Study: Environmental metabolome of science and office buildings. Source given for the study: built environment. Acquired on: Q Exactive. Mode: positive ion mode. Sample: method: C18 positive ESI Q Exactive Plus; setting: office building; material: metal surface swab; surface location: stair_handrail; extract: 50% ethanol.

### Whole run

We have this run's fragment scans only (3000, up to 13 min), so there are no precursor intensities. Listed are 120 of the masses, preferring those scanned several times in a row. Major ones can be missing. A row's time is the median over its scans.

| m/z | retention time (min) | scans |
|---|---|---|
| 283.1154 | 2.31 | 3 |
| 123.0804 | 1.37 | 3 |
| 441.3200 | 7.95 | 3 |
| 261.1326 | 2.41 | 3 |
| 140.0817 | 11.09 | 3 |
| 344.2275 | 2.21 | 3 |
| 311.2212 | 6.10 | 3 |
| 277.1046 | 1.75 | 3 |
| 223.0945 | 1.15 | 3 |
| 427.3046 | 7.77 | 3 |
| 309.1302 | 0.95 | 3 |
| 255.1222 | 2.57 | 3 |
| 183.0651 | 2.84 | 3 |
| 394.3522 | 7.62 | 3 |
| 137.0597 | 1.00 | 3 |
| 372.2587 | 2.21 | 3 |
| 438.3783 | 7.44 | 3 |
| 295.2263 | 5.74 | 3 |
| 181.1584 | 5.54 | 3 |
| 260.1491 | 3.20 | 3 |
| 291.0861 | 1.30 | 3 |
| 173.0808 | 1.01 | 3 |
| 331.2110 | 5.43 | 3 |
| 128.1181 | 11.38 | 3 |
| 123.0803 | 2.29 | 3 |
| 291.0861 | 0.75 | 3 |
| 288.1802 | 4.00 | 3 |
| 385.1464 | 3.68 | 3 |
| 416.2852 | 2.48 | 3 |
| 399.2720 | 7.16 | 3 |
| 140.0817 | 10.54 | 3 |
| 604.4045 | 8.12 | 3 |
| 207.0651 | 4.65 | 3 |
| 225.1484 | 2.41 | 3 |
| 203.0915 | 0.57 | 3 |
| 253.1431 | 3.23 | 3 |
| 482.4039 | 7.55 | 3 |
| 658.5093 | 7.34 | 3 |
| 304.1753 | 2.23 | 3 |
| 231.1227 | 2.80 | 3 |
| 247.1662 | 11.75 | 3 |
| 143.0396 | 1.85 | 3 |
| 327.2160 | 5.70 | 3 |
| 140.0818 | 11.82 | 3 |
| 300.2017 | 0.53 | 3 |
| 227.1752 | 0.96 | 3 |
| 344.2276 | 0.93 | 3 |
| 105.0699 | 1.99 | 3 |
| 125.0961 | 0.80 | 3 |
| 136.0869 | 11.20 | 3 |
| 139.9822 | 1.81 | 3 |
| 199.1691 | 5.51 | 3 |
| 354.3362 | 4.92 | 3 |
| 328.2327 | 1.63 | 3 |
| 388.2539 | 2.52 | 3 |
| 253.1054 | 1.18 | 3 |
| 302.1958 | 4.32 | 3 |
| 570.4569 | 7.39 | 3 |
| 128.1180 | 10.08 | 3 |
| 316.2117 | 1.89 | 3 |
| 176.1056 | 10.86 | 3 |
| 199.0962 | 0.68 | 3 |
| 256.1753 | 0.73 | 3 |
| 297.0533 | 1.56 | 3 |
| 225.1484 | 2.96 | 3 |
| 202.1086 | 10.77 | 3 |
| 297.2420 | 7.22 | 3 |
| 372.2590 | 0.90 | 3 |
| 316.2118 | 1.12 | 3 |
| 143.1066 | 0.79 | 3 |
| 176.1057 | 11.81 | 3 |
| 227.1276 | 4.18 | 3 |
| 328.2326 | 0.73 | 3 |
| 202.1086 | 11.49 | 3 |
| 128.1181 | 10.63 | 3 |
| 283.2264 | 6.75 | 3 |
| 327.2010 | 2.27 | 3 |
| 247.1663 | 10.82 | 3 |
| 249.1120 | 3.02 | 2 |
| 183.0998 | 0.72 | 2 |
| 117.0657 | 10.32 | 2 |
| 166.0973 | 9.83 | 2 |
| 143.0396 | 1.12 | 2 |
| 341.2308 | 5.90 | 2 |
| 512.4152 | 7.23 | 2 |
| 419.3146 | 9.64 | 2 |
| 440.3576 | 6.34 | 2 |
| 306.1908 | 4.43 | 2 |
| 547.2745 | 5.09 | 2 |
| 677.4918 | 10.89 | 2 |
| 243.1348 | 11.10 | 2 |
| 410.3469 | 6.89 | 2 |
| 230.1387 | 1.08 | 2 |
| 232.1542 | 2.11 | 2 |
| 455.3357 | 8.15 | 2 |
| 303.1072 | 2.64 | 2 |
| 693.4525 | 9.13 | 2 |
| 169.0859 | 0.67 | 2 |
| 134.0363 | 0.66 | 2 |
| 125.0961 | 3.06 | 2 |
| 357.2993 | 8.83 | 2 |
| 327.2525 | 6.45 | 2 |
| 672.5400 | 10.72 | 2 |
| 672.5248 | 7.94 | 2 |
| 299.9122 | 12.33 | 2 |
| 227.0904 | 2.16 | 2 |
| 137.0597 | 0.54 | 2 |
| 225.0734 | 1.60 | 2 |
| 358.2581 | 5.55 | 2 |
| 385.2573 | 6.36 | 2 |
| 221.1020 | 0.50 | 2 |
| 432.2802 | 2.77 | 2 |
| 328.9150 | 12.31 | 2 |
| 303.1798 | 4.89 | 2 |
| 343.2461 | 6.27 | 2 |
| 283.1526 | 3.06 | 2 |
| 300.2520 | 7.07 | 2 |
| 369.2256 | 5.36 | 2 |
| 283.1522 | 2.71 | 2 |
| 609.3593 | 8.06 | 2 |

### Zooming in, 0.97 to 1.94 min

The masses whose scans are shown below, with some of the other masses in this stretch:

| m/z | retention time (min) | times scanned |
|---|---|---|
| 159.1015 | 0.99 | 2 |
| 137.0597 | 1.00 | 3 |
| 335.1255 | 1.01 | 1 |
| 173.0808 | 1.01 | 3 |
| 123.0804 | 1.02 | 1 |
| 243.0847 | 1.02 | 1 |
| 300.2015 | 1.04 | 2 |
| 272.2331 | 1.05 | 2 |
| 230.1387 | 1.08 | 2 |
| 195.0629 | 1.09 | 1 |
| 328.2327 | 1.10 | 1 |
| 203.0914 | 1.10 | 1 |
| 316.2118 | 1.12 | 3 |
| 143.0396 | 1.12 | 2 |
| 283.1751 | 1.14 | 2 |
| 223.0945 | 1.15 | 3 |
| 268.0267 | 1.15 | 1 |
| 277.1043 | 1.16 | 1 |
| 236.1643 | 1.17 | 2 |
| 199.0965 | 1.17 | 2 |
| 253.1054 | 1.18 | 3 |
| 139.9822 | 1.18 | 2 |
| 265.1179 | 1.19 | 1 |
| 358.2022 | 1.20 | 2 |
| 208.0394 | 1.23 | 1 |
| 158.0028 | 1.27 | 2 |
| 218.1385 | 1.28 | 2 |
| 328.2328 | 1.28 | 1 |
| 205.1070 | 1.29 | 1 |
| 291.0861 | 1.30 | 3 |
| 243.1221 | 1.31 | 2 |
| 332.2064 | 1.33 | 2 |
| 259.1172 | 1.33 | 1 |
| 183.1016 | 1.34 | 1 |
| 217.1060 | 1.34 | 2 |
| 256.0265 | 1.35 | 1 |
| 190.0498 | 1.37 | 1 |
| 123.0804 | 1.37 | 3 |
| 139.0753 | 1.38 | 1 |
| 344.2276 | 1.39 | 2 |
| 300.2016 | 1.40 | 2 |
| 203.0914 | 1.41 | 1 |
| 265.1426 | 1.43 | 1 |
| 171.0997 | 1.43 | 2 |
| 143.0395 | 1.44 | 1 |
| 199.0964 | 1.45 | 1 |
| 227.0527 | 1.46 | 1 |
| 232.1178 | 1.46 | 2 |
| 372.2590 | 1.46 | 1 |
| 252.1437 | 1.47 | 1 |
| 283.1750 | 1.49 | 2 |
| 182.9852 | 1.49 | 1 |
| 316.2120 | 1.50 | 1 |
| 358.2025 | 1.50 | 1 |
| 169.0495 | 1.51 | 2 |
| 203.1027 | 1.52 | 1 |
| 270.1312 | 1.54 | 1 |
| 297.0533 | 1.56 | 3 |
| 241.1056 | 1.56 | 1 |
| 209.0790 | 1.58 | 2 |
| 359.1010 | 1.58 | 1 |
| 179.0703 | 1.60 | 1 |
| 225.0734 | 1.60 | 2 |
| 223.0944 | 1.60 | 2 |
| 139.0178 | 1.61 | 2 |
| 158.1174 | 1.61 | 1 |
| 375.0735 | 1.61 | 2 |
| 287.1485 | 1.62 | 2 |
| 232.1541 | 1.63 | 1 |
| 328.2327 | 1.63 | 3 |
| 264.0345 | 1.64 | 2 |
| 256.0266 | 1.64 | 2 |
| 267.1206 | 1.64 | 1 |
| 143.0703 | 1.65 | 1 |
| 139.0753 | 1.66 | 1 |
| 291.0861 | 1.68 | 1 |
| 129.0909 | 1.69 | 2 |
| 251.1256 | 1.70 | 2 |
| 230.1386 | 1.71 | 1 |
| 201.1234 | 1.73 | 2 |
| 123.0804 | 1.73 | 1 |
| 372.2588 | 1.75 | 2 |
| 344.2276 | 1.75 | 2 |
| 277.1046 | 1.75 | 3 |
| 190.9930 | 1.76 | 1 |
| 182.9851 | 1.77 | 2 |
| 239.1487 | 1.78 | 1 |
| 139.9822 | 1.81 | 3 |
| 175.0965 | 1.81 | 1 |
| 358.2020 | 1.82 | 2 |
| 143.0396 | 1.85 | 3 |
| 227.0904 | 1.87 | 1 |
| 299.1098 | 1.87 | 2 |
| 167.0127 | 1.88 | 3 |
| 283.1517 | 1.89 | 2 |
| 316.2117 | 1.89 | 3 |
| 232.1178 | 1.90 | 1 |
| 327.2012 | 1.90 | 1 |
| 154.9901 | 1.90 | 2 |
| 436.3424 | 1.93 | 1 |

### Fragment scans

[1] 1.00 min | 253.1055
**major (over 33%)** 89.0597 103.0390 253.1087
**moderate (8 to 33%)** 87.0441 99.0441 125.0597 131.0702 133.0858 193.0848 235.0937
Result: Tentative formulas, best first: C7H18N4O4P+, score 0.49. Precursor loses C2H4O2 to 193.0848. Fragments with one fitting formula: 133.0858 C6H13O3+, 131.0702 C6H11O3+, 125.0597 C7H9O2+, 103.0390 C4H7O3+, 99.0441 C5H7O2+, 89.0597 C4H9O2+, 87.0441 C4H7O2+. Commonly read as 133.0858 (polyethylene glycol unit), 89.0597 (polyethylene glycol unit), though other structures fit.

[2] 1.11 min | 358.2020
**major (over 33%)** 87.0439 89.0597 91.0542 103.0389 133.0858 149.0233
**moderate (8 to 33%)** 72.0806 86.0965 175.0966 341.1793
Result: Fragments with one fitting formula: 133.0858 C6H13O3+, 103.0389 C4H7O3+, 91.0542 C7H7+, 89.0597 C4H9O2+, 87.0439 C4H7O2+, 86.0965 C5H12N+, 72.0806 C4H10N+. Commonly read as 133.0858 (polyethylene glycol unit), 91.0542 (benzyl or tropylium), 89.0597 (polyethylene glycol unit), though other structures fit.

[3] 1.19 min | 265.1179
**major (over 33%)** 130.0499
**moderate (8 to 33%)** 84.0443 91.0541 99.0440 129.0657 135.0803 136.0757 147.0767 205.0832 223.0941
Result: [M+H]+ of C13H16N2O4, probably Phenylacetylglutamine, NC(=O)CCC(NC(=O)Cc1ccccc1)C(=O)O. Class: Carboxylic acids and derivatives.
Annotated peaks:
147.0767 C5H11N2O3+ (piece *NC(CCC(N)=O)C(=O)O)
136.0757 C8H10NO+ (piece *NC(=O)Cc1ccccc1)
135.0803 C9H11O+
130.0499 C5H8NO3+ (piece *C(CCC(N)=O)C(=O)O)
129.0657 C5H9N2O2+
99.0440 C5H7O2+
91.0541 C7H7+ benzyl/tropylium
84.0443 C4H6NO+
Chance of each structure for C13H16N2O4 [M+H]+:
Phenylacetylglutamine, NC(=O)CCC(NC(=O)Cc1ccccc1)C(=O)O 0.78
none of these 0.22

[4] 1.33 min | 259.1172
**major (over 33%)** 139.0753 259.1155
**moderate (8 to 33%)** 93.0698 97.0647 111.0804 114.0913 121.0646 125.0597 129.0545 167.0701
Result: Precursor loses C6H10O5 to 97.0647. Fragments with one fitting formula: 129.0545 C6H9O3+, 125.0597 C7H9O2+, 121.0646 C8H9O+, 114.0913 C6H12NO+, 111.0804 C7H11O+, 97.0647 C6H9O+, 93.0698 C7H9+.

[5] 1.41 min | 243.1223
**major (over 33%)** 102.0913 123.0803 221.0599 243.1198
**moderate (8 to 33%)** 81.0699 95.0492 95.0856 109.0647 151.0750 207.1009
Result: Precursor loses 2 H2O to 207.1009, C6H10O5 to 81.0699. Fragments with one fitting formula: 123.0803 C8H11O+, 109.0647 C7H9O+, 102.0913 C5H12NO+, 95.0856 C7H11+, 95.0492 C6H7O+, 81.0699 C6H9+.

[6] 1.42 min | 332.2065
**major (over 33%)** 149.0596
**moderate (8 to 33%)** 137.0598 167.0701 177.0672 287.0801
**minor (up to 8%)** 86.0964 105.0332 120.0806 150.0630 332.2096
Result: Likely formula C16H26O6 ([M+NH4]+, ion C16H30NO6+). This scan alone may not settle the call.
Annotated peaks:
332.2096 C16H30NO6+ precursor
167.0701 C9H11O3+
149.0596 C9H9O2+
137.0598 C8H9O2+
105.0332 C7H5O+

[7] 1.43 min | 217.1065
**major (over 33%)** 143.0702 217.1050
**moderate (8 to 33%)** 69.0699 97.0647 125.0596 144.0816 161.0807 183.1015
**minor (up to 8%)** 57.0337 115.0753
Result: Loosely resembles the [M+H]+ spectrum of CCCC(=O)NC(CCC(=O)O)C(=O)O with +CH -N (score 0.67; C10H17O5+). Tentative formulas, best first: C10H17O5+, score 0.84; C9H14N4NaO+, score 0.16. Assuming C10H17O5+: assigned ions: 161.0807 C7H13O4+, 143.0702 C7H11O3+, 125.0596 C7H9O2+, 115.0753 C6H11O2+, 97.0647 C6H9O+, 69.0699 C5H9+, 57.0337 C3H5O+.

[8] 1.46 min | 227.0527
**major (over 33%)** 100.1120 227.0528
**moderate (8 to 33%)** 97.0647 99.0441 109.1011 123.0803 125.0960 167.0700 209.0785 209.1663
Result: Fragments with one fitting formula: 99.0441 C5H7O2+, 97.0647 C6H9O+.

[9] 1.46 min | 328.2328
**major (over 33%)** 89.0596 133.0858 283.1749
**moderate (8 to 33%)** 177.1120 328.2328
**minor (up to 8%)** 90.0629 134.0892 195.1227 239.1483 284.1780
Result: Tentatively CCOCCOCCOCCOCCOCCOCCO (C14H30O7, [M+NH4]+). Class: Organooxygen compounds.
Annotated peaks:
328.2328 C14H34NO7+ precursor
283.1749 C12H27O7+ loss of C2H7N
239.1483 C10H23O6+ loss of C4H11NO
195.1227 C8H19O5+
177.1120 C8H17O4+
133.0858 C6H13O3+
89.0596 C4H9O2+
Chance of each structure for C14H30O7 [M+NH4]+:
CCOCCOCCOCCOCCOCCOCCO 0.63
none of these 0.37

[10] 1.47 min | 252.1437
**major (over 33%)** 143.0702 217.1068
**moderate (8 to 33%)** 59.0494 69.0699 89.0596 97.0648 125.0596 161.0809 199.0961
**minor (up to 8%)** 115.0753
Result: Likely formula C10H18O6 ([M+NH4]+, ion C10H22NO6+). Class: Hydroxy acids and derivatives.
Annotated peaks:
217.1068 C10H17O5+ loss of H2O + NH3
199.0961 C10H15O4+ loss of 2 H2O + NH3
161.0809 C7H13O4+ loss of C3H9NO2
143.0702 C7H11O3+
125.0596 C7H9O2+
115.0753 C6H11O2+
97.0648 C6H9O+
89.0596 C4H9O2+
69.0699 C5H9+
59.0494 C3H7O+
Chance of each structure for C10H18O6 [M+NH4]+:
7-(2,3-dihydroxypropoxy)-7-oxoheptanoic acid, O=C(O)CCCCCC(=O)OCC(O)CO (in silico) 0.13
O=C(O)CCCCCC(=O)OC(CO)CO (in silico) 0.05
none of these 0.82

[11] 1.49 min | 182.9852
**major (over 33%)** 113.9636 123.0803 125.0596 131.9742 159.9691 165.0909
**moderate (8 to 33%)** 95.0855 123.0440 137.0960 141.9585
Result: Probably not a sample metabolite as such: iron adduct ion, FeC5H7N2O2+.

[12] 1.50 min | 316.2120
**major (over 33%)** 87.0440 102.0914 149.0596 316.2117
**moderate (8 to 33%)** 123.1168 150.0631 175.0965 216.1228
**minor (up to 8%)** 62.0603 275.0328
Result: Likely formula C16H29NO5 ([M+H]+, ion C16H30NO5+).
Annotated peaks:
316.2117 C16H30NO5+ precursor
216.1228 C10H18NO4+
175.0965 C8H15O4+
149.0596 C9H9O2+
123.1168 C9H15+
102.0914 C5H12NO+
87.0440 C4H7O2+
62.0603 C2H8NO+
Chance of each structure for C16H29NO5 [M+H]+:
COC(=O)CCC(=O)OCCN1C(C)(C)CC(O)CC1(C)C 0.22
CC1(C)CC(OC(=O)CCCC(=O)O)CC(C)(C)N1CCO (in silico) 0.09
C=C(CC(=O)OC)OOCCN1C(C)(C)CC(O)CC1(C)C 0.06
none of these 0.63

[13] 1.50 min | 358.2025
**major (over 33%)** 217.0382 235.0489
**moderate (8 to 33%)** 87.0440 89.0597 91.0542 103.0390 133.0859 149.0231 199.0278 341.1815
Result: Fragments with one fitting formula: 133.0859 C6H13O3+, 103.0390 C4H7O3+, 91.0542 C7H7+, 89.0597 C4H9O2+, 87.0440 C4H7O2+. Commonly read as 89.0597 (polyethylene glycol unit), though other structures fit.

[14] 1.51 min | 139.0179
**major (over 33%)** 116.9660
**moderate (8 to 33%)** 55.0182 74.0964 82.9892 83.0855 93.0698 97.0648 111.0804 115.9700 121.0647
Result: Not annotated.

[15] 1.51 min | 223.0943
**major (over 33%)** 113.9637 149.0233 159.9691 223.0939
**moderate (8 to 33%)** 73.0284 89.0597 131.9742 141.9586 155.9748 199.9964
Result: Tentative composition C10H16NaO4+. Another ion of the same compound would help confirm this. Some main peaks are unassigned, so the spectrum may be mixed.

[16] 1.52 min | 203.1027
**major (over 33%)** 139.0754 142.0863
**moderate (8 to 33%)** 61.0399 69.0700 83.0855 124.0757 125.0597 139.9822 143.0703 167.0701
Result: Likely formula C8H14N2O4 ([M+H]+, ion C8H15N2O4+).
Annotated peaks:
143.0703 C7H11O3+ loss of CH4N2O
142.0863 C7H12NO2+ loss of CH3NO2
125.0597 C7H9O2+ loss of CH6N2O2
124.0757 C7H10NO+ loss of CH5NO3
83.0855 C6H11+
69.0700 C5H9+

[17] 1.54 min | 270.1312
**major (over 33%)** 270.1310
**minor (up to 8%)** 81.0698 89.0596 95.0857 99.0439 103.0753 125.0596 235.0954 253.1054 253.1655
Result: Ion formula C11H21NNaO5+; adduct and structure open. Another ion of the same compound would help confirm this.
Annotated peaks:
270.1310 C11H21NNaO5+ precursor
253.1054 C11H18NaO5+ loss of NH3
125.0596 C7H9O2+
103.0753 C5H11O2+
99.0439 C5H7O2+
95.0857 C7H11+
89.0596 C4H9O2+
81.0698 C6H9+

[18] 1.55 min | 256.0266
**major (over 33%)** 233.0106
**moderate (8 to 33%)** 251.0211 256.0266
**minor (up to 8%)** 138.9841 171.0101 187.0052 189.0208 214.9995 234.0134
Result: Probably not a sample metabolite as such: iron adduct ion, FeC9H14NO4+.

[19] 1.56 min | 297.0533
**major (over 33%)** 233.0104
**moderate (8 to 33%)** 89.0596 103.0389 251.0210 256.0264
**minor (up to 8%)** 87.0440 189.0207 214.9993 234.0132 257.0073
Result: Fragments with one fitting formula: 103.0389 C4H7O3+, 89.0596 C4H9O2+.

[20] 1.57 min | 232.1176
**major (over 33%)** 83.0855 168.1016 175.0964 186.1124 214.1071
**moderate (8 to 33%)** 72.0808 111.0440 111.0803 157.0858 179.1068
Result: Ion formula C10H18NO5+; adduct and structure open. Class: Carboxylic acids and derivatives.
Annotated peaks:
214.1071 C10H16NO4+ loss of H2O
186.1124 C9H16NO3+ loss of CH2O2
175.0964 C8H15O4+ loss of C2H3NO
168.1016 C9H14NO2+ loss of CH2O2 + H2O
157.0858 C8H13O3+ loss of C2H5NO2
111.0803 C7H11O+
111.0440 C6H7O2+
83.0855 C6H11+
72.0808 C4H10N+

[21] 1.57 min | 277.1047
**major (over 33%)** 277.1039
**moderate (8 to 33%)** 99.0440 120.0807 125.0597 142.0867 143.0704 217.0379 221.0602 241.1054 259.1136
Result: Fragments with one fitting formula: 143.0704 C7H11O3+, 142.0867 C7H12NO2+, 125.0597 C7H9O2+, 120.0807 C8H10N+, 99.0440 C5H7O2+. Commonly read as 120.0807 (phenylalanine immonium), though other structures fit.

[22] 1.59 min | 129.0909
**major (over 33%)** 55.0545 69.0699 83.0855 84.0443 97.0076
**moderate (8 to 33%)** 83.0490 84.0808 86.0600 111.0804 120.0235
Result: Precursor loses H2O to 111.0804, CH2O2 to 83.0855, C2H6O to 83.0490, C2H4O2 to 69.0699. Fragments with one fitting formula: 111.0804 C7H11O+, 86.0600 C4H8NO+, 84.0808 C5H10N+, 84.0443 C4H6NO+, 83.0855 C6H11+, 83.0490 C5H7O+, 69.0699 C5H9+, 55.0545 C4H7+. Commonly read as 84.0443 (glutamate or glutamine fragment), though other structures fit.

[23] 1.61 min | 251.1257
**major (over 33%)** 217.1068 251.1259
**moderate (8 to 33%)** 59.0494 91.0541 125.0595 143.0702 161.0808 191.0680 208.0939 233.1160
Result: Likely formula C12H20O4 ([M+Na]+, ion C12H20NaO4+). This scan alone may not settle the call.
Annotated peaks:
251.1259 C12H20NaO4+ precursor
191.0680 C9H12NaO3+ loss of C3H8O
161.0808 C7H13O4+ loss of C5H7Na
143.0702 C7H11O3+
125.0595 C7H9O2+
91.0541 C7H7+
59.0494 C3H7O+

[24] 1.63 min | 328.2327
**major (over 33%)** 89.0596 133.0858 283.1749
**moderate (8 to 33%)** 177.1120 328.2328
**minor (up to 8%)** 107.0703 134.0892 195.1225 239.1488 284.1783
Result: Tentatively CCOCCOCCOCCOCCOCCOCCO (C14H30O7, [M+NH4]+). Class: Organooxygen compounds.
Annotated peaks:
328.2328 C14H34NO7+ precursor
283.1749 C12H27O7+ loss of C2H7N
195.1225 C8H19O5+
177.1120 C8H17O4+
133.0858 C6H13O3+
89.0596 C4H9O2+
Chance of each structure for C14H30O7 [M+NH4]+:
CCOCCOCCOCCOCCOCCOCCO 0.63
none of these 0.37

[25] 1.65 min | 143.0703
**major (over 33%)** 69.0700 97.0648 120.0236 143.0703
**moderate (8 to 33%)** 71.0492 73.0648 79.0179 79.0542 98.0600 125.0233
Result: Ion formula C7H11O3+; adduct and structure open.
Annotated peaks:
143.0703 C7H11O3+ precursor
97.0648 C6H9O+ loss of CH2O2
79.0542 C6H7+ loss of CH2O2 + H2O
79.0179 C5H3O+
73.0648 C4H9O+ loss of C3H2O2
71.0492 C4H7O+ loss of C3H4O2
69.0700 C5H9+ loss of C2H2O3

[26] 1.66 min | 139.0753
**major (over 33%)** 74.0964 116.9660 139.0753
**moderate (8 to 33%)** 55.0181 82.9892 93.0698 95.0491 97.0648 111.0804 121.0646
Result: Ion formula C8H11O2+; adduct and structure open.

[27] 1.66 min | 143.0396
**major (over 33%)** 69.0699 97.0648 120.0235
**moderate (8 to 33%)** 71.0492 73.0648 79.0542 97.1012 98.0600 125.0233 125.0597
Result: Fragments with one fitting formula: 98.0600 C5H8NO+, 97.0648 C6H9O+, 79.0542 C6H7+, 71.0492 C4H7O+, 69.0699 C5H9+.

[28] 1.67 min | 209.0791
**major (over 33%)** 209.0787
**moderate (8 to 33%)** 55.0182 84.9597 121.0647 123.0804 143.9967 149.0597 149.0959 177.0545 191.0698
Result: Tentative composition C9H14NaO4+. Another ion of the same compound would help confirm this.

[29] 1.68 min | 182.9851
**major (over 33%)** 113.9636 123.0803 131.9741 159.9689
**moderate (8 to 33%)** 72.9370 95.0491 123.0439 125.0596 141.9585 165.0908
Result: Probably not a sample metabolite as such: iron adduct ion, FeC5H7N2O2+. This scan alone may not settle the call.

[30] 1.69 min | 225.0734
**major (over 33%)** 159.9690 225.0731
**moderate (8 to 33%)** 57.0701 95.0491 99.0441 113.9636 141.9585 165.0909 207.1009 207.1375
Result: Ion formula C9H14NaO5+; adduct and structure open. Another ion of the same compound would help confirm this.

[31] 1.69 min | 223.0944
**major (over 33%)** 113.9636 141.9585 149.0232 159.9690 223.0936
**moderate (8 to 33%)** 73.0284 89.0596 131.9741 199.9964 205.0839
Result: Tentative composition C10H16NaO4+. Another ion of the same compound would help confirm this. Some main peaks are unassigned, so the spectrum may be mixed.

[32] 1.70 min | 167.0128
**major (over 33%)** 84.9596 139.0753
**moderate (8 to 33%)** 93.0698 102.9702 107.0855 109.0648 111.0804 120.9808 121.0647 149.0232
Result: Likely inorganic or metal-containing ion. This scan alone may not settle the call.

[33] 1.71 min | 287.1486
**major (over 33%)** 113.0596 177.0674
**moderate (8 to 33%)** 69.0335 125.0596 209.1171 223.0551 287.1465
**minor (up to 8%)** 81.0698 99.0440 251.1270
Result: Tentatively C=C(C)C(=O)OCCOCCOCCOC(=O)C(=C)C (C14H22O6, [M+H]+).
Annotated peaks:
287.1465 C14H23O6+ precursor
251.1270 C14H19O4+ loss of 2 H2O
209.1171 C12H17O3+ loss of C2H6O3
125.0596 C7H9O2+
113.0596 C6H9O2+
99.0440 C5H7O2+
81.0698 C6H9+
69.0335 C4H5O+
Chance of each structure for C14H22O6 [M+H]+:
C=C(C)C(=O)OCCOCCOCCOC(=O)C(=C)C 0.53
none of these 0.47

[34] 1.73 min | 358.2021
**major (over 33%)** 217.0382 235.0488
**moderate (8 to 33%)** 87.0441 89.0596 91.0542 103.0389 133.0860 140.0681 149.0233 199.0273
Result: Fragments with one fitting formula: 133.0860 C6H13O3+, 103.0389 C4H7O3+, 91.0542 C7H7+, 89.0596 C4H9O2+, 87.0441 C4H7O2+.

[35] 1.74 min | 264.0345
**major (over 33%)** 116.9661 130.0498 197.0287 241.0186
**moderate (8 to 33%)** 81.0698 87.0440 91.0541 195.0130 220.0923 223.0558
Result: Fragments with one fitting formula: 130.0498 C5H8NO3+.

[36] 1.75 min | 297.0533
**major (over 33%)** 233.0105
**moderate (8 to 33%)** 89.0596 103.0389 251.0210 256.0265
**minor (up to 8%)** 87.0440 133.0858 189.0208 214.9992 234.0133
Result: Fragments with one fitting formula: 103.0389 C4H7O3+, 89.0596 C4H9O2+.

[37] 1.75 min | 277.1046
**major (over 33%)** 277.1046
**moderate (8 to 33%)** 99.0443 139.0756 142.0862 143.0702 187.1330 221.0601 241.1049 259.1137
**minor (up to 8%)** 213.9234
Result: Fragments with one fitting formula: 143.0702 C7H11O3+, 142.0862 C7H12NO2+, 139.0756 C8H11O2+, 99.0443 C5H7O2+.

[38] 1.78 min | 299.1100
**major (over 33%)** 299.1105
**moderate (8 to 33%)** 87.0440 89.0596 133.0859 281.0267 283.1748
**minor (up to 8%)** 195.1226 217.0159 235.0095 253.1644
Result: Tentative composition C12H20NaO7+. This spectrum alone may not be enough to confirm it.

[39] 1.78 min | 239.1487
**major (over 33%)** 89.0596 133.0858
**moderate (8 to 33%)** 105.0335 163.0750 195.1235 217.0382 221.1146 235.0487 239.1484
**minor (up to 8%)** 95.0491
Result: [M+H]+ of C10H22O6; a weak lead is pentaethylene glycol, OCCOCCOCCOCCOCCO or something close to it.
Annotated peaks:
239.1484 C10H23O6+ precursor
195.1235 C8H19O5+ loss of C2H4O
133.0858 C6H13O3+
105.0335 C7H5O+
95.0491 C6H7O+
89.0596 C4H9O2+
Chance of each structure for C10H22O6 [M+H]+:
pentaethylene glycol, OCCOCCOCCOCCOCCO 0.43
OCCOCC(COCCO)COCCO 0.03
none of these 0.54

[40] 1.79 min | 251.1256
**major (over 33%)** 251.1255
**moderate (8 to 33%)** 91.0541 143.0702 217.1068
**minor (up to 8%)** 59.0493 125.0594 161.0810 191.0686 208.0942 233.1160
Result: Likely formula C12H20O4 ([M+Na]+, ion C12H20NaO4+). This scan alone may not settle the call.
Annotated peaks:
251.1255 C12H20NaO4+ precursor
191.0686 C9H12NaO3+ loss of C3H8O
161.0810 C7H13O4+ loss of C5H7Na
143.0702 C7H11O3+
125.0594 C7H9O2+
91.0541 C7H7+
59.0493 C3H7O+

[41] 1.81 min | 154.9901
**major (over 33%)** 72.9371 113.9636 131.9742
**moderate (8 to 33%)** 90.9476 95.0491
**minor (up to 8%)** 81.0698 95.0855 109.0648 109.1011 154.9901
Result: Likely inorganic or metal-containing ion.

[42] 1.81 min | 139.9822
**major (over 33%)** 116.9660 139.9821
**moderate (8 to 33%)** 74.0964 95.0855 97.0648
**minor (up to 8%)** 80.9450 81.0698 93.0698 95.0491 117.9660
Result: Not annotated.

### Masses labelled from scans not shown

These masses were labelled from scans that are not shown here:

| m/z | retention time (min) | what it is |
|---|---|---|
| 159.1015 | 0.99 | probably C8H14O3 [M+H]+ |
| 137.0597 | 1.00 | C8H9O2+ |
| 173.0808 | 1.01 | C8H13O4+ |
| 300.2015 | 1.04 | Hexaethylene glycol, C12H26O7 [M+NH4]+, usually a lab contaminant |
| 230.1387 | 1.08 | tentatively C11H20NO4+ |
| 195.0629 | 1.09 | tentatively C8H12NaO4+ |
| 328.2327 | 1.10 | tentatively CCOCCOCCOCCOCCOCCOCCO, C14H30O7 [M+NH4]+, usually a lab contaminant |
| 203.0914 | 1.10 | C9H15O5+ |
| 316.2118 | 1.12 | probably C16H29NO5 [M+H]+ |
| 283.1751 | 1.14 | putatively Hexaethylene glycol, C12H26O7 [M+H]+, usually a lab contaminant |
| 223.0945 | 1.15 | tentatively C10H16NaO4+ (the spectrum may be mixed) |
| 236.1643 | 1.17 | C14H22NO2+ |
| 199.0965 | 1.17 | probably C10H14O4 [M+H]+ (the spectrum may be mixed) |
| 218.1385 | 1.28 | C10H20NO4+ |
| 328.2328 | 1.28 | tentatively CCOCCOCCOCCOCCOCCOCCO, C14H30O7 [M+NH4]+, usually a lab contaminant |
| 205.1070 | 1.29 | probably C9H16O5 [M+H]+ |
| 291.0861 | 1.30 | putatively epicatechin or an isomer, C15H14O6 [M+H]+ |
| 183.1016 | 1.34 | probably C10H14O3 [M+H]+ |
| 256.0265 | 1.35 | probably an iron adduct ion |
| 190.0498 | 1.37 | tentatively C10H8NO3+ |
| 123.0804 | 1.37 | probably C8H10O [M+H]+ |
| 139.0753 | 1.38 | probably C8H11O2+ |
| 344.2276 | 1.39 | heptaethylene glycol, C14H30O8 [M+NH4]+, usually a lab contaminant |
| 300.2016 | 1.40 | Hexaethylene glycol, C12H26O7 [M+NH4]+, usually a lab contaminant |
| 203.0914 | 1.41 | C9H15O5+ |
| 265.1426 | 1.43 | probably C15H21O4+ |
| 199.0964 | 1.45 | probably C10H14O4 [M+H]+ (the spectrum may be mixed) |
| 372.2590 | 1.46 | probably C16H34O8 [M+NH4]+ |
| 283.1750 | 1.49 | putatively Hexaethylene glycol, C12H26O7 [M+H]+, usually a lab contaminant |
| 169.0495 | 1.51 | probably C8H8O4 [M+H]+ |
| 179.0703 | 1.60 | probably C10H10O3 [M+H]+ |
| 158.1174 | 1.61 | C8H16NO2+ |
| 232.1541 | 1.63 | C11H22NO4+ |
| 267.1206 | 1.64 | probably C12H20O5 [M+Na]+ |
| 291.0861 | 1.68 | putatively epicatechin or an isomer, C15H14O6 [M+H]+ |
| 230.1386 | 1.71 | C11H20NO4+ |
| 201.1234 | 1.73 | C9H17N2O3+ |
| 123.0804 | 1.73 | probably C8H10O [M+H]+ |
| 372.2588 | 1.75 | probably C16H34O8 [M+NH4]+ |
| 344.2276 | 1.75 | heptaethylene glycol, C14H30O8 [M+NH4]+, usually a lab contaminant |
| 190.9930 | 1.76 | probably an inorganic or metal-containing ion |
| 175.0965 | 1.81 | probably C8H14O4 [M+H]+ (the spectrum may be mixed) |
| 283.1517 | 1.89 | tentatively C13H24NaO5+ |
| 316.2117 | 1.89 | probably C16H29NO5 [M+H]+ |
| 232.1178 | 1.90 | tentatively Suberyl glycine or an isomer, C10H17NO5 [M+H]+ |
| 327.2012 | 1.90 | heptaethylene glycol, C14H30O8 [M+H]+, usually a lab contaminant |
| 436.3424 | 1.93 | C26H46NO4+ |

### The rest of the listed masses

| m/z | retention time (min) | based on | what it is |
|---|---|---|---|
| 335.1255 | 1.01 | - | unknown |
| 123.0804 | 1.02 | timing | probably [M+H-2H2O]+ of the molecule that gives 159.1015 (C8H14O3) |
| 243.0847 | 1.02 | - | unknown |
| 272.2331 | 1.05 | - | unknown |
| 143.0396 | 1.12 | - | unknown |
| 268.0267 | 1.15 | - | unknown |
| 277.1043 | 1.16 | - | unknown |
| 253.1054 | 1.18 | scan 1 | unknown |
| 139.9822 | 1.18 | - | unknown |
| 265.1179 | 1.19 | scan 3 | likely Phenylacetylglutamine, C13H16N2O4 [M+H]+ |
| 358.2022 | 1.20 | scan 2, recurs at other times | unknown (perhaps background, or a peak's tail) |
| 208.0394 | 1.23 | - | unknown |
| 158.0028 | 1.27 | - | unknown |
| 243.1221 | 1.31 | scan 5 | unknown |
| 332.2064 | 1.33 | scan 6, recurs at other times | probably C16H26O6 [M+NH4]+ (perhaps background, or a peak's tail) |
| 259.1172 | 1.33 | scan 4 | unknown |
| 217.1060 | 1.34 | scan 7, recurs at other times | unknown (perhaps background, or a peak's tail) |
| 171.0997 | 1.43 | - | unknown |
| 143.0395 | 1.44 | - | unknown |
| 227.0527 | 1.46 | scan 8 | unknown |
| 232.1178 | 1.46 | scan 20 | C10H18NO5+ |
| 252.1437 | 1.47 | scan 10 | probably C10H18O6 [M+NH4]+ |
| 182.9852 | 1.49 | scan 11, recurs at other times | probably an iron adduct ion (perhaps background, or a peak's tail) |
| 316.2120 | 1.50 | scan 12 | probably C16H29NO5 [M+H]+ |
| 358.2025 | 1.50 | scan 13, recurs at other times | unknown (perhaps background, or a peak's tail) |
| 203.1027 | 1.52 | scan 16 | probably C8H14N2O4 [M+H]+ |
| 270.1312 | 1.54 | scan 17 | probably C11H21NNaO5+ |
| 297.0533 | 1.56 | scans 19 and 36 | unknown |
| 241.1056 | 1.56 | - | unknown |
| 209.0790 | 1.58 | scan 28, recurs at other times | tentatively C9H14NaO4+ (perhaps background, or a peak's tail) |
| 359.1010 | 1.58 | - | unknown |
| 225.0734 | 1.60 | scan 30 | probably C9H14NaO5+ |
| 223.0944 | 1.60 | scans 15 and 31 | tentatively C10H16NaO4+ (the spectrum may be mixed) |
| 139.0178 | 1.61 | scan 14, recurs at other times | unknown (perhaps background, or a peak's tail) |
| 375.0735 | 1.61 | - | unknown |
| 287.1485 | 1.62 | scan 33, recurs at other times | tentatively C=C(C)C(=O)OCCOCCOCCOC(=O)C(=C)C, C14H22O6 [M+H]+, usually a lab contaminant (perhaps background, or a peak's tail) |
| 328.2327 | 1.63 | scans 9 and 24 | tentatively CCOCCOCCOCCOCCOCCOCCO, C14H30O7 [M+NH4]+, usually a lab contaminant |
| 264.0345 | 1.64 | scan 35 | unknown |
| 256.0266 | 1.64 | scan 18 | probably an iron adduct ion |
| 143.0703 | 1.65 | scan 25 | C7H11O3+ |
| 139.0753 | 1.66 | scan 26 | probably C8H11O2+ |
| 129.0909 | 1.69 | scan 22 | unknown |
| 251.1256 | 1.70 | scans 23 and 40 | probably C12H20O4 [M+Na]+ |
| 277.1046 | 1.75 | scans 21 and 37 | unknown |
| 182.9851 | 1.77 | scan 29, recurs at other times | probably an iron adduct ion (perhaps background, or a peak's tail) |
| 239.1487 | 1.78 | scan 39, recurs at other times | tentatively pentaethylene glycol or an isomer, C10H22O6 [M+H]+, usually a lab contaminant (perhaps background, or a peak's tail) |
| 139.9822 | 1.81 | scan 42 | unknown |
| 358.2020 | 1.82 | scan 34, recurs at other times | unknown (perhaps background, or a peak's tail) |
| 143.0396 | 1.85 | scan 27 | unknown |
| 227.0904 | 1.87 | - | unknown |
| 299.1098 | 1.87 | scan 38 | tentatively C12H20NaO7+ |
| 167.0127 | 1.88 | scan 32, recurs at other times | probably an inorganic or metal-containing ion (perhaps background, or a peak's tail) |
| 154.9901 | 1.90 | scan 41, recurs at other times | probably an inorganic or metal-containing ion (perhaps background, or a peak's tail) |

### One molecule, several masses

- At 0.99 min, 2 masses probably come from one molecule, C8H14O3: 159.1015 [M+H]+ and 123.0804 [M+H-2H2O]+.